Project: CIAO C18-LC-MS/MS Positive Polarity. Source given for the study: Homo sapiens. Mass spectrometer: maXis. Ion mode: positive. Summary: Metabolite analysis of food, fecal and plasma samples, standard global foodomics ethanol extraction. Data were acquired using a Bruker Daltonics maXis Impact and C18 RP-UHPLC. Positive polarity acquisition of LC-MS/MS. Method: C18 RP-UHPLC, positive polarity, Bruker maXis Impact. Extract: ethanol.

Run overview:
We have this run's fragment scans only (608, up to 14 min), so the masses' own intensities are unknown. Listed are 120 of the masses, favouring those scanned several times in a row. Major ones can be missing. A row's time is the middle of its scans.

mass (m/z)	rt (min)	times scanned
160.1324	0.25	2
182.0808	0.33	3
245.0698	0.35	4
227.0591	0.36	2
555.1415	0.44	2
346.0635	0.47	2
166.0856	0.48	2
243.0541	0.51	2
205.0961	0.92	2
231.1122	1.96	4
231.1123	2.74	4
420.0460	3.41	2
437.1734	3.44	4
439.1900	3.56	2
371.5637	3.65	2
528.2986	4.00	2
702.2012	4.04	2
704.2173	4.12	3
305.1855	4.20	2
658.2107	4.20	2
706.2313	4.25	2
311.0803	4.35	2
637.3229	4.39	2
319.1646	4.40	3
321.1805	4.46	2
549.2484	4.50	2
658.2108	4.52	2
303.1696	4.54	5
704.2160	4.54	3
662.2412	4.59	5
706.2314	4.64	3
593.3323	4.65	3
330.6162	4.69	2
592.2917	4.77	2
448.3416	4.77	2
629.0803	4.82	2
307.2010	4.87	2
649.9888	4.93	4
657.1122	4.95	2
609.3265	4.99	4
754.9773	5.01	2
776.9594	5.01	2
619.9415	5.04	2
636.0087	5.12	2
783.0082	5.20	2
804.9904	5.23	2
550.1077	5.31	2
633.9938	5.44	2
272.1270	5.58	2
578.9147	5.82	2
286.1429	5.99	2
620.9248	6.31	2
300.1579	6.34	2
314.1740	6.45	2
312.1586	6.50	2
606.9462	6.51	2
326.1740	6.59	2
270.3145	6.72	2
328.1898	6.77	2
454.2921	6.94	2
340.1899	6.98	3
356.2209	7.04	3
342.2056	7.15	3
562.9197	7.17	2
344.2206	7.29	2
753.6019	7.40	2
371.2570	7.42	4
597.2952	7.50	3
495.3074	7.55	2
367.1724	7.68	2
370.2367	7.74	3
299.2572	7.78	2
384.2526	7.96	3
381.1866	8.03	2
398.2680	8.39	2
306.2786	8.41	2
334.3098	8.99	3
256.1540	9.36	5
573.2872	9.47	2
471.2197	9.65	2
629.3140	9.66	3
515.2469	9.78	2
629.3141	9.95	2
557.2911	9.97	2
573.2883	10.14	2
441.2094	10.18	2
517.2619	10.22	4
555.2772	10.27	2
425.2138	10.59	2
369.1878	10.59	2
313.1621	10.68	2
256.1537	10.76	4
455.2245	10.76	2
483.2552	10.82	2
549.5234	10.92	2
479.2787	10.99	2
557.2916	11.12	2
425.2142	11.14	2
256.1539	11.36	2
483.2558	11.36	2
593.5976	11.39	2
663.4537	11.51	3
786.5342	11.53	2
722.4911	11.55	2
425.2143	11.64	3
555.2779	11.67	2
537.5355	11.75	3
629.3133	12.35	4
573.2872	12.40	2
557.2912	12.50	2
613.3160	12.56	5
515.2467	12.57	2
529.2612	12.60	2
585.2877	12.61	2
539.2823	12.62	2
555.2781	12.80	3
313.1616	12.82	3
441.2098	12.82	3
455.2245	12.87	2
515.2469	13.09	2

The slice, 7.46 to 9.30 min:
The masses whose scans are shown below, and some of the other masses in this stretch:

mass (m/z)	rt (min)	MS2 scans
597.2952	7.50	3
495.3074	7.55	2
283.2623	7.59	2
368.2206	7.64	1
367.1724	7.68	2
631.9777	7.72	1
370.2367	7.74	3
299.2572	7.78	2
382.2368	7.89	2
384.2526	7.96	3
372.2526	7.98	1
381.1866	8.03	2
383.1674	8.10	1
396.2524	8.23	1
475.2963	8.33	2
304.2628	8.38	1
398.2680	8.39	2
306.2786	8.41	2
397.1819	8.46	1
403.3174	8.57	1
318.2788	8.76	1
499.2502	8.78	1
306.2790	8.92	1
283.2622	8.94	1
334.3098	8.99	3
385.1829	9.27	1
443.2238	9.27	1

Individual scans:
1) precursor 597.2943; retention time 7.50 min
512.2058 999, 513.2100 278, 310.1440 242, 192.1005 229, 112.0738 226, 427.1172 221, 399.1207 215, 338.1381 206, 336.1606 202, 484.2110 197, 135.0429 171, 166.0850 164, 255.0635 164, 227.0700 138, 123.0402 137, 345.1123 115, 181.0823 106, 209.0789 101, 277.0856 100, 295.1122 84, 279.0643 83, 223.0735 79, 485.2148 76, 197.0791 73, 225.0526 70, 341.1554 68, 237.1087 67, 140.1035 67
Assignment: C36H41N2O6+; most likely C36H40N2O6 as [M+H]+. No structure assigned. Likely class: Benzodioxoles.
Annotated peaks:
m/z 112.0738 C6H10NO+
m/z 135.0429 C8H7O2+
m/z 166.0850 C9H12NO2+
m/z 192.1005 C11H14NO2+
m/z 223.0735 C15H11O2+
m/z 225.0526 C14H9O3+
m/z 227.0700 C17H9N+•
m/z 255.0635 C15H11O4+
m/z 277.0856 C18H13O3+
m/z 279.0643 C17H11O4+
m/z 310.1440 C22H18N2+•
m/z 336.1606 C24H20N2+•
m/z 345.1123 C25H15NO+•
m/z 399.1207 C25H19O5+

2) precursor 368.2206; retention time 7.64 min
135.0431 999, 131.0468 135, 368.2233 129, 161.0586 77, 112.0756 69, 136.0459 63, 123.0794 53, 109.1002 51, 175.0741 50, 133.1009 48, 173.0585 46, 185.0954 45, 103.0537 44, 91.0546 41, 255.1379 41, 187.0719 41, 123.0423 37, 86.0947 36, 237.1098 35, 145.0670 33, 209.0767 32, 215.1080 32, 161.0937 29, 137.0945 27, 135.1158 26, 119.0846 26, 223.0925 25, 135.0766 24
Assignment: Ion formula C23H30NO3+; adduct and structure open. Likely class: Benzodioxoles.
Annotated peaks:
m/z 91.0546 C7H7+
m/z 103.0537 C8H7+
m/z 109.1002 C8H13+
m/z 112.0756 C6H10NO+
m/z 133.1009 C10H13+
m/z 135.0431 C8H7O2+
m/z 161.0586 C10H9O2+
m/z 173.0585 C11H9O2+
m/z 175.0741 C11H11O2+
m/z 185.0954 C13H13O+
m/z 368.2233 precursor

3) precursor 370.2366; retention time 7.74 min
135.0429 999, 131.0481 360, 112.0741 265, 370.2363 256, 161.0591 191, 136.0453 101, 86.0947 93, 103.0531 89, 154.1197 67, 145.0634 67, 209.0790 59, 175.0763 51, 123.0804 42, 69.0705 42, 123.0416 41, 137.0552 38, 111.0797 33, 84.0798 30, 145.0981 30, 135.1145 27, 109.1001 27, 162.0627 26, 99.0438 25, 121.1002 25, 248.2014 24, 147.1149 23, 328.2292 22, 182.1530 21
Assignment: C23H32NO3+; most likely C23H31NO3 as [M+H]+. No structure assigned. Likely class: Benzodioxoles.
Ranked candidates for C23H31NO3 [M+H]+:
15% O=C(CCC=CCCCCC=Cc1ccc2c(c1)OCO2)N1CCCCC1 (in silico)
85% none of these
Annotated peaks:
m/z 103.0531 C8H7+
m/z 112.0741 C6H10NO+
m/z 131.0481 C9H7O+
m/z 135.0429 C8H7O2+
m/z 145.0634 C10H9O+
m/z 161.0591 C10H9O2+
m/z 370.2363 precursor

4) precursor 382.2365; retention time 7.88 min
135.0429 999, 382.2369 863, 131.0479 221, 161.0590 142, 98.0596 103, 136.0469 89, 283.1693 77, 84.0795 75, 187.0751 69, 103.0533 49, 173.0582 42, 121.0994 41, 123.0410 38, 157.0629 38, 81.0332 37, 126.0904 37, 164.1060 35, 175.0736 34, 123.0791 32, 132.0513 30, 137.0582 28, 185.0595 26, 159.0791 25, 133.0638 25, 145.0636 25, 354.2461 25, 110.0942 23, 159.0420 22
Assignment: Tentatively O=C(C=CC=CCCCCCCC=Cc1ccc2c(c1)OCO2)N1CCCC1 or a related isomer (C24H31NO3, [M+H]+). Likely class: Benzodioxoles.
Annotated peaks:
m/z 84.0795 C5H10N+
m/z 98.0596 C5H8NO+
m/z 103.0533 C8H7+
m/z 121.0994 C9H13+
m/z 131.0479 C9H7O+
m/z 135.0429 C8H7O2+
m/z 161.0590 C10H9O2+
m/z 173.0582 C11H9O2+
m/z 187.0751 C12H11O2+
m/z 382.2369 precursor

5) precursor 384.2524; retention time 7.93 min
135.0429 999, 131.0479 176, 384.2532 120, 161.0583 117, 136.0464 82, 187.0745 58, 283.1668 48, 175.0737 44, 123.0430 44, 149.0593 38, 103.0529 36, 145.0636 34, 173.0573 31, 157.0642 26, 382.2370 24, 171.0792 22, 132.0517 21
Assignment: Level 2: guineensine | C24H33NO3 | [M+H]+ | CC(C)CNC(=O)C=CC=CCCCCCCC=Cc1ccc2c(c1)OCO2 Branching and double-bond position are not determined by this spectrum. (Organoheterocyclic compounds / Benzodioxoles).
Annotated peaks:
m/z 103.0529 C8H7+
m/z 131.0479 C9H7O+
m/z 135.0429 C8H7O2+
m/z 145.0636 C10H9O+
m/z 149.0593 C9H9O2+
m/z 157.0642 C11H9O+
m/z 161.0583 C10H9O2+
m/z 171.0792 C12H11O+
m/z 175.0737 C11H11O2+
m/z 187.0745 C12H11O2+
m/z 283.1668 C19H23O2+
m/z 384.2532 precursor

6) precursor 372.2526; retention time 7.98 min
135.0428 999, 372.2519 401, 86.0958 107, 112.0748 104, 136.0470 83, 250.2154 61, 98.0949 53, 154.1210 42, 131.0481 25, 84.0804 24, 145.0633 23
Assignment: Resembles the [M+H]+ spectrum of Piperolein B (O=C(CCCCCCC=Cc1ccc2c(c1)OCO2)N1CCCCC1, m/z 344.2220); the precursor differs by +C2H4. Formula C23H33NO3, [M+H]+. Treat the relationship as a lead only.
Annotated peaks:
m/z 84.0804 C5H10N+
m/z 86.0958 C5H12N+
m/z 98.0949 C6H12N+
m/z 112.0748 C6H10NO+
m/z 131.0481 C9H7O+
m/z 135.0428 C8H7O2+
m/z 145.0633 C10H9O+
m/z 154.1210 C9H16NO+
m/z 250.2154 C16H28NO+
m/z 372.2519 precursor

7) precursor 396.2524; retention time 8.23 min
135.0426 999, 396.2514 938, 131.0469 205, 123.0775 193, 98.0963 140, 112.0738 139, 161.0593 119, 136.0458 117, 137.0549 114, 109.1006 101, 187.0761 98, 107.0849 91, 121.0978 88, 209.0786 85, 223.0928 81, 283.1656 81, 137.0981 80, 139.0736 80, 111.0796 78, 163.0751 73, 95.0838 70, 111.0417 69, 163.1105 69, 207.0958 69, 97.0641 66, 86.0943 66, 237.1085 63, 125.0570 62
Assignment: Tentatively Piperchabamide c, O=C(C=CC=CCCCCCCC=Cc1ccc2c(c1)OCO2)N1CCCCC1 or a related isomer (C25H33NO3, [M+H]+). Likely class: Benzodioxoles.
Ranked candidates for C25H33NO3 [M+H]+:
23% Piperchabamide c, O=C(C=CC=CCCCCCCC=Cc1ccc2c(c1)OCO2)N1CCCCC1
77% none of these
Annotated peaks:
m/z 95.0838 C7H11+
m/z 97.0641 C6H9O+
m/z 98.0963 C6H12N+
m/z 107.0849 C8H11+
m/z 109.1006 C8H13+
m/z 111.0796 C7H11O+
m/z 112.0738 C6H10NO+
m/z 135.0426 C8H7O2+
m/z 139.0736 C8H11O2+
m/z 161.0593 C10H9O2+
m/z 163.0751 C10H11O2+
m/z 163.1105 C11H15O+
m/z 283.1656 C19H23O2+
m/z 396.2514 precursor

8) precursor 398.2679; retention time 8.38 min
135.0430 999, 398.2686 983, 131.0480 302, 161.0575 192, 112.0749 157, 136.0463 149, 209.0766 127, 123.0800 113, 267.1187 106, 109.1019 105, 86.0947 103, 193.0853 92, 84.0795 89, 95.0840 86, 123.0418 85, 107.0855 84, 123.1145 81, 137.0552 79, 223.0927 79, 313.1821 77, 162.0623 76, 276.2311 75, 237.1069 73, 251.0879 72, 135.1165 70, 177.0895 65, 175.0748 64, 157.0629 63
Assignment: Formula candidates: C25H36NO3+ 0.63. Top candidate: [M+H]+ of C25H35NO3. Assuming C25H36NO3+: fragment formulas: 276.2311 C18H30NO+, 193.0853 C11H13O3+, 177.0895 C11H13O2+, 175.0748 C11H11O2+, 161.0575 C10H9O2+, 157.0629 C11H9O+, 135.1165 C10H15+, 135.0430 C8H7O2+, 131.0480 C9H7O+, 112.0749 C6H10NO+, 107.0855 C8H11+, 95.0840 C7H11+, 84.0795 C5H10N+.

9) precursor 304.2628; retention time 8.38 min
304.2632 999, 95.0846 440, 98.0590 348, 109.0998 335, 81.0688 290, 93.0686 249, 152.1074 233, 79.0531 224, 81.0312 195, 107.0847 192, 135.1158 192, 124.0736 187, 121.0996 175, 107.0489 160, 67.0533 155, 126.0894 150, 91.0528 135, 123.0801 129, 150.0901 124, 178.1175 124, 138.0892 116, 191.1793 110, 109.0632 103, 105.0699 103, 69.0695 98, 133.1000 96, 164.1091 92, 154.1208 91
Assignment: Tentative composition C20H34NO+.
Annotated peaks:
m/z 67.0533 C5H7+
m/z 69.0695 C5H9+
m/z 79.0531 C6H7+
m/z 81.0688 C6H9+
m/z 91.0528 C7H7+
m/z 93.0686 C7H9+
m/z 95.0846 C7H11+
m/z 98.0590 C5H8NO+
m/z 105.0699 C8H9+
m/z 107.0489 C7H7O+
m/z 107.0847 C8H11+
m/z 109.0632 C7H9O+
m/z 109.0998 C8H13+
m/z 121.0996 C9H13+
m/z 133.1000 C10H13+
m/z 135.1158 C10H15+
m/z 150.0901 C9H12NO+
m/z 154.1208 C9H16NO+
m/z 304.2632 precursor

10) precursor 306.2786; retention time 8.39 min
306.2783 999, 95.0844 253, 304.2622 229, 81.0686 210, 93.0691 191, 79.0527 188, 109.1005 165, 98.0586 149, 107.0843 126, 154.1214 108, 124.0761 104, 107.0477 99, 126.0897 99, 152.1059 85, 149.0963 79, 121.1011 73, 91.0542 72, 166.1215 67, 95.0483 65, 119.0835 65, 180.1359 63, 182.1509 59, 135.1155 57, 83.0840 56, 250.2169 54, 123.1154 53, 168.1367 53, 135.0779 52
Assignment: C20H36NO+; most likely C20H35NO as [M+H]+. No structure assigned.
Annotated peaks:
m/z 79.0527 C6H7+
m/z 81.0686 C6H9+
m/z 83.0840 C6H11+
m/z 91.0542 C7H7+
m/z 93.0691 C7H9+
m/z 95.0483 C6H7O+
m/z 95.0844 C7H11+
m/z 98.0586 C5H8NO+
m/z 107.0477 C7H7O+
m/z 107.0843 C8H11+
m/z 109.1005 C8H13+
m/z 121.1011 C9H13+
m/z 123.1154 C9H15+
m/z 126.0897 C7H12NO+
m/z 135.1155 C10H15+
m/z 152.1059 C9H14NO+
m/z 154.1214 C9H16NO+
m/z 166.1215 C10H16NO+
m/z 168.1367 C10H18NO+
m/z 180.1359 C11H18NO+
m/z 306.2783 precursor

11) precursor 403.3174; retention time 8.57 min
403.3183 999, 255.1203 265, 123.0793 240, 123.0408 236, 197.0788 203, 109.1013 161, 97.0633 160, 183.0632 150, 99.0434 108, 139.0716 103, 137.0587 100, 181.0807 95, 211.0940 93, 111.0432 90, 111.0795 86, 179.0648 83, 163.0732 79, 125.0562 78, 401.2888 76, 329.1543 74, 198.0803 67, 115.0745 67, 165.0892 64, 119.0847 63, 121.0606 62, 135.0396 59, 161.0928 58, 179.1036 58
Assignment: By mass alone: 119.0847 C9H11+, 109.1013 C8H13+.

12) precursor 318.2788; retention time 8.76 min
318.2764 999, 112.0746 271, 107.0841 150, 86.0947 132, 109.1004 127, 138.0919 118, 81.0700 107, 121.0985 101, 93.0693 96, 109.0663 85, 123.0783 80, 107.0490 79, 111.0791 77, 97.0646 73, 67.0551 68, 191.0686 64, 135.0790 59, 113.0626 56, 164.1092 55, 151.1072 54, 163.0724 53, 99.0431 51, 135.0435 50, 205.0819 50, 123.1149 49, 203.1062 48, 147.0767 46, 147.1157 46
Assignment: Ion formula C21H36NO+; adduct and structure open.

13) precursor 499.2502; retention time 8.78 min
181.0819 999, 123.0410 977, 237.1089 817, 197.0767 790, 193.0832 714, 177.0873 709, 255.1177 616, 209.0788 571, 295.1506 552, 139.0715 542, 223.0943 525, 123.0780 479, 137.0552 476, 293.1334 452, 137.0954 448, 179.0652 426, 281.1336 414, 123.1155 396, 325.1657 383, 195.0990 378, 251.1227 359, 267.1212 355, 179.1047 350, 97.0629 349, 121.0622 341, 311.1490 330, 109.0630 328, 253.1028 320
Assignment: By mass alone: 137.0954 C9H13O+, 123.1155 C9H15+.

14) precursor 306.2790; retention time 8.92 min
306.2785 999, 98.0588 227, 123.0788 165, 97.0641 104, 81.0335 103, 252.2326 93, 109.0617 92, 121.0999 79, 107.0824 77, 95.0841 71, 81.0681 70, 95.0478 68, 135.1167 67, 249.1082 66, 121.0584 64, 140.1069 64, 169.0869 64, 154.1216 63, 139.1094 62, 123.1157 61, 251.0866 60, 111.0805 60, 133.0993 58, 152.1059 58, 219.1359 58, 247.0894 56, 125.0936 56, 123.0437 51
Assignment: Tentatively the lipid FA 16:3 amide of isobutylamine (C20H35NO, [M+H]+).

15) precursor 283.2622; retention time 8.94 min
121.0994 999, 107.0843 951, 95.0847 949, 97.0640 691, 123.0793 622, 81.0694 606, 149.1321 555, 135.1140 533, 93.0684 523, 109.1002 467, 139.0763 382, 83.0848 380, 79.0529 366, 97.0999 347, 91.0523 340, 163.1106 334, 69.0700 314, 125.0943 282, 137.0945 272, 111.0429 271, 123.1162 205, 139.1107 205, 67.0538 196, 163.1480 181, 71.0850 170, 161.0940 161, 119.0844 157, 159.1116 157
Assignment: C18H35O2+; most likely C18H34O2 as [M+H]+. No structure assigned.
Annotated peaks:
m/z 67.0538 C5H7+
m/z 69.0700 C5H9+
m/z 71.0850 C5H11+
m/z 79.0529 C6H7+
m/z 81.0694 C6H9+
m/z 83.0848 C6H11+
m/z 93.0684 C7H9+
m/z 95.0847 C7H11+
m/z 97.0640 C6H9O+
m/z 97.0999 C7H13+
m/z 107.0843 C8H11+
m/z 109.1002 C8H13+
m/z 119.0844 C9H11+
m/z 121.0994 C9H13+
m/z 123.1162 C9H15+
m/z 125.0943 C8H13O+
m/z 137.0945 C9H13O+
m/z 139.1107 C9H15O+
m/z 149.1321 C11H17+

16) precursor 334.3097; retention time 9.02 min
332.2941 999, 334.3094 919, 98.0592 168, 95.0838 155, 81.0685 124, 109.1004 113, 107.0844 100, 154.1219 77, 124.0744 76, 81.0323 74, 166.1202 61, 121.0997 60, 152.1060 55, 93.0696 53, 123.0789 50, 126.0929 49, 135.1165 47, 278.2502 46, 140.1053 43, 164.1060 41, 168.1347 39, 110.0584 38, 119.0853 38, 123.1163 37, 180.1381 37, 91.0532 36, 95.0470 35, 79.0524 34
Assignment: Ion formula C22H40NO+; adduct and structure open.

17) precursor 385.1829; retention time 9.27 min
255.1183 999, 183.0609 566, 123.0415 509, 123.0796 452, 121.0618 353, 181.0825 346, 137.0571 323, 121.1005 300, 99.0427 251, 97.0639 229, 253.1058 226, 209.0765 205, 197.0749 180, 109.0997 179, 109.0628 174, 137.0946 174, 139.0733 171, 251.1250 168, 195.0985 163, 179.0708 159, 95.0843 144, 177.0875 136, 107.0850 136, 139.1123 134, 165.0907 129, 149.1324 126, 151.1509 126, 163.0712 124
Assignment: By mass alone: 165.0907 C10H13O2+, 121.1005 C9H13+, 109.0997 C8H13+, 107.0850 C8H11+, 95.0843 C7H11+.

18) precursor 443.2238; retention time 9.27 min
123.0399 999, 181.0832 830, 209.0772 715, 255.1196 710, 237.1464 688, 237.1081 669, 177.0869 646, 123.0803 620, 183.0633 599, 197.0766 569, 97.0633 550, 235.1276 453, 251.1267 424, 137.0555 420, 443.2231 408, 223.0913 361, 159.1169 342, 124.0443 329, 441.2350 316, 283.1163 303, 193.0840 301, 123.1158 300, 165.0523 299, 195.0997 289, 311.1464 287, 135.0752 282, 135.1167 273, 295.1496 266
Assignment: C20H36NaO9+; most likely C20H36O9 as [M+Na]+. No structure assigned.
Annotated peaks:
m/z 97.0633 C6H9O+
m/z 123.1158 C9H15+
m/z 135.1167 C10H15+
m/z 177.0869 C9H14NaO2+
m/z 183.0633 C9H11O4+
m/z 193.0840 C11H13O3+
m/z 195.0997 C11H15O3+
m/z 223.0913 C10H16NaO4+
m/z 235.1276 C12H20NaO3+
m/z 237.1464 C14H21O3+
m/z 295.1496 C14H24NaO5+

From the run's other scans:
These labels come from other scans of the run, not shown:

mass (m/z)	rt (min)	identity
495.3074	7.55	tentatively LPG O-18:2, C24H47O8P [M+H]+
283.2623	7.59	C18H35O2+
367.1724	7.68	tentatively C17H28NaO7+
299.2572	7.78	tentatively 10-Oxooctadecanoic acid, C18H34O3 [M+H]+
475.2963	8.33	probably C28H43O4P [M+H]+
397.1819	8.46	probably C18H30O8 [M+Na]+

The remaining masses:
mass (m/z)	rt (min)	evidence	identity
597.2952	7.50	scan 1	probably C36H40N2O6 [M+H]+
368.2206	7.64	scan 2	C23H30NO3+
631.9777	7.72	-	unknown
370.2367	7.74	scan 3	probably C23H31NO3 [M+H]+
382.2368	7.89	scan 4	tentatively O=C(C=CC=CCCCCCCC=Cc1ccc2c(c1)OCO2)N1CCCC1 or an isomer, C24H31NO3 [M+H]+
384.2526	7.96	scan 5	putatively guineensine or an isomer, C24H33NO3 [M+H]+
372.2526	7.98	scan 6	probably C23H33NO3 [M+H]+
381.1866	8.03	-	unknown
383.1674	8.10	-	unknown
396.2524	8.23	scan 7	tentatively Piperchabamide c or an isomer, C25H33NO3 [M+H]+
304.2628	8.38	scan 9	tentatively C20H34NO+
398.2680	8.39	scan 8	unknown
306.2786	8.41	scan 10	probably C20H35NO [M+H]+
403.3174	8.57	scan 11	unknown
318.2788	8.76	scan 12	probably C21H36NO+
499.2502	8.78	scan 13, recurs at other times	unknown (perhaps background, or a peak's tail)
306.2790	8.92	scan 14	tentatively FA 16:3 amide of isobutylamine, C20H35NO [M+H]+
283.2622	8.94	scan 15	probably C18H34O2 [M+H]+
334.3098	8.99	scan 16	probably C22H40NO+
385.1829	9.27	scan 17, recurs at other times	unknown (perhaps background, or a peak's tail)
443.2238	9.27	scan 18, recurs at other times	probably C20H36O9 [M+Na]+ (perhaps background, or a peak's tail)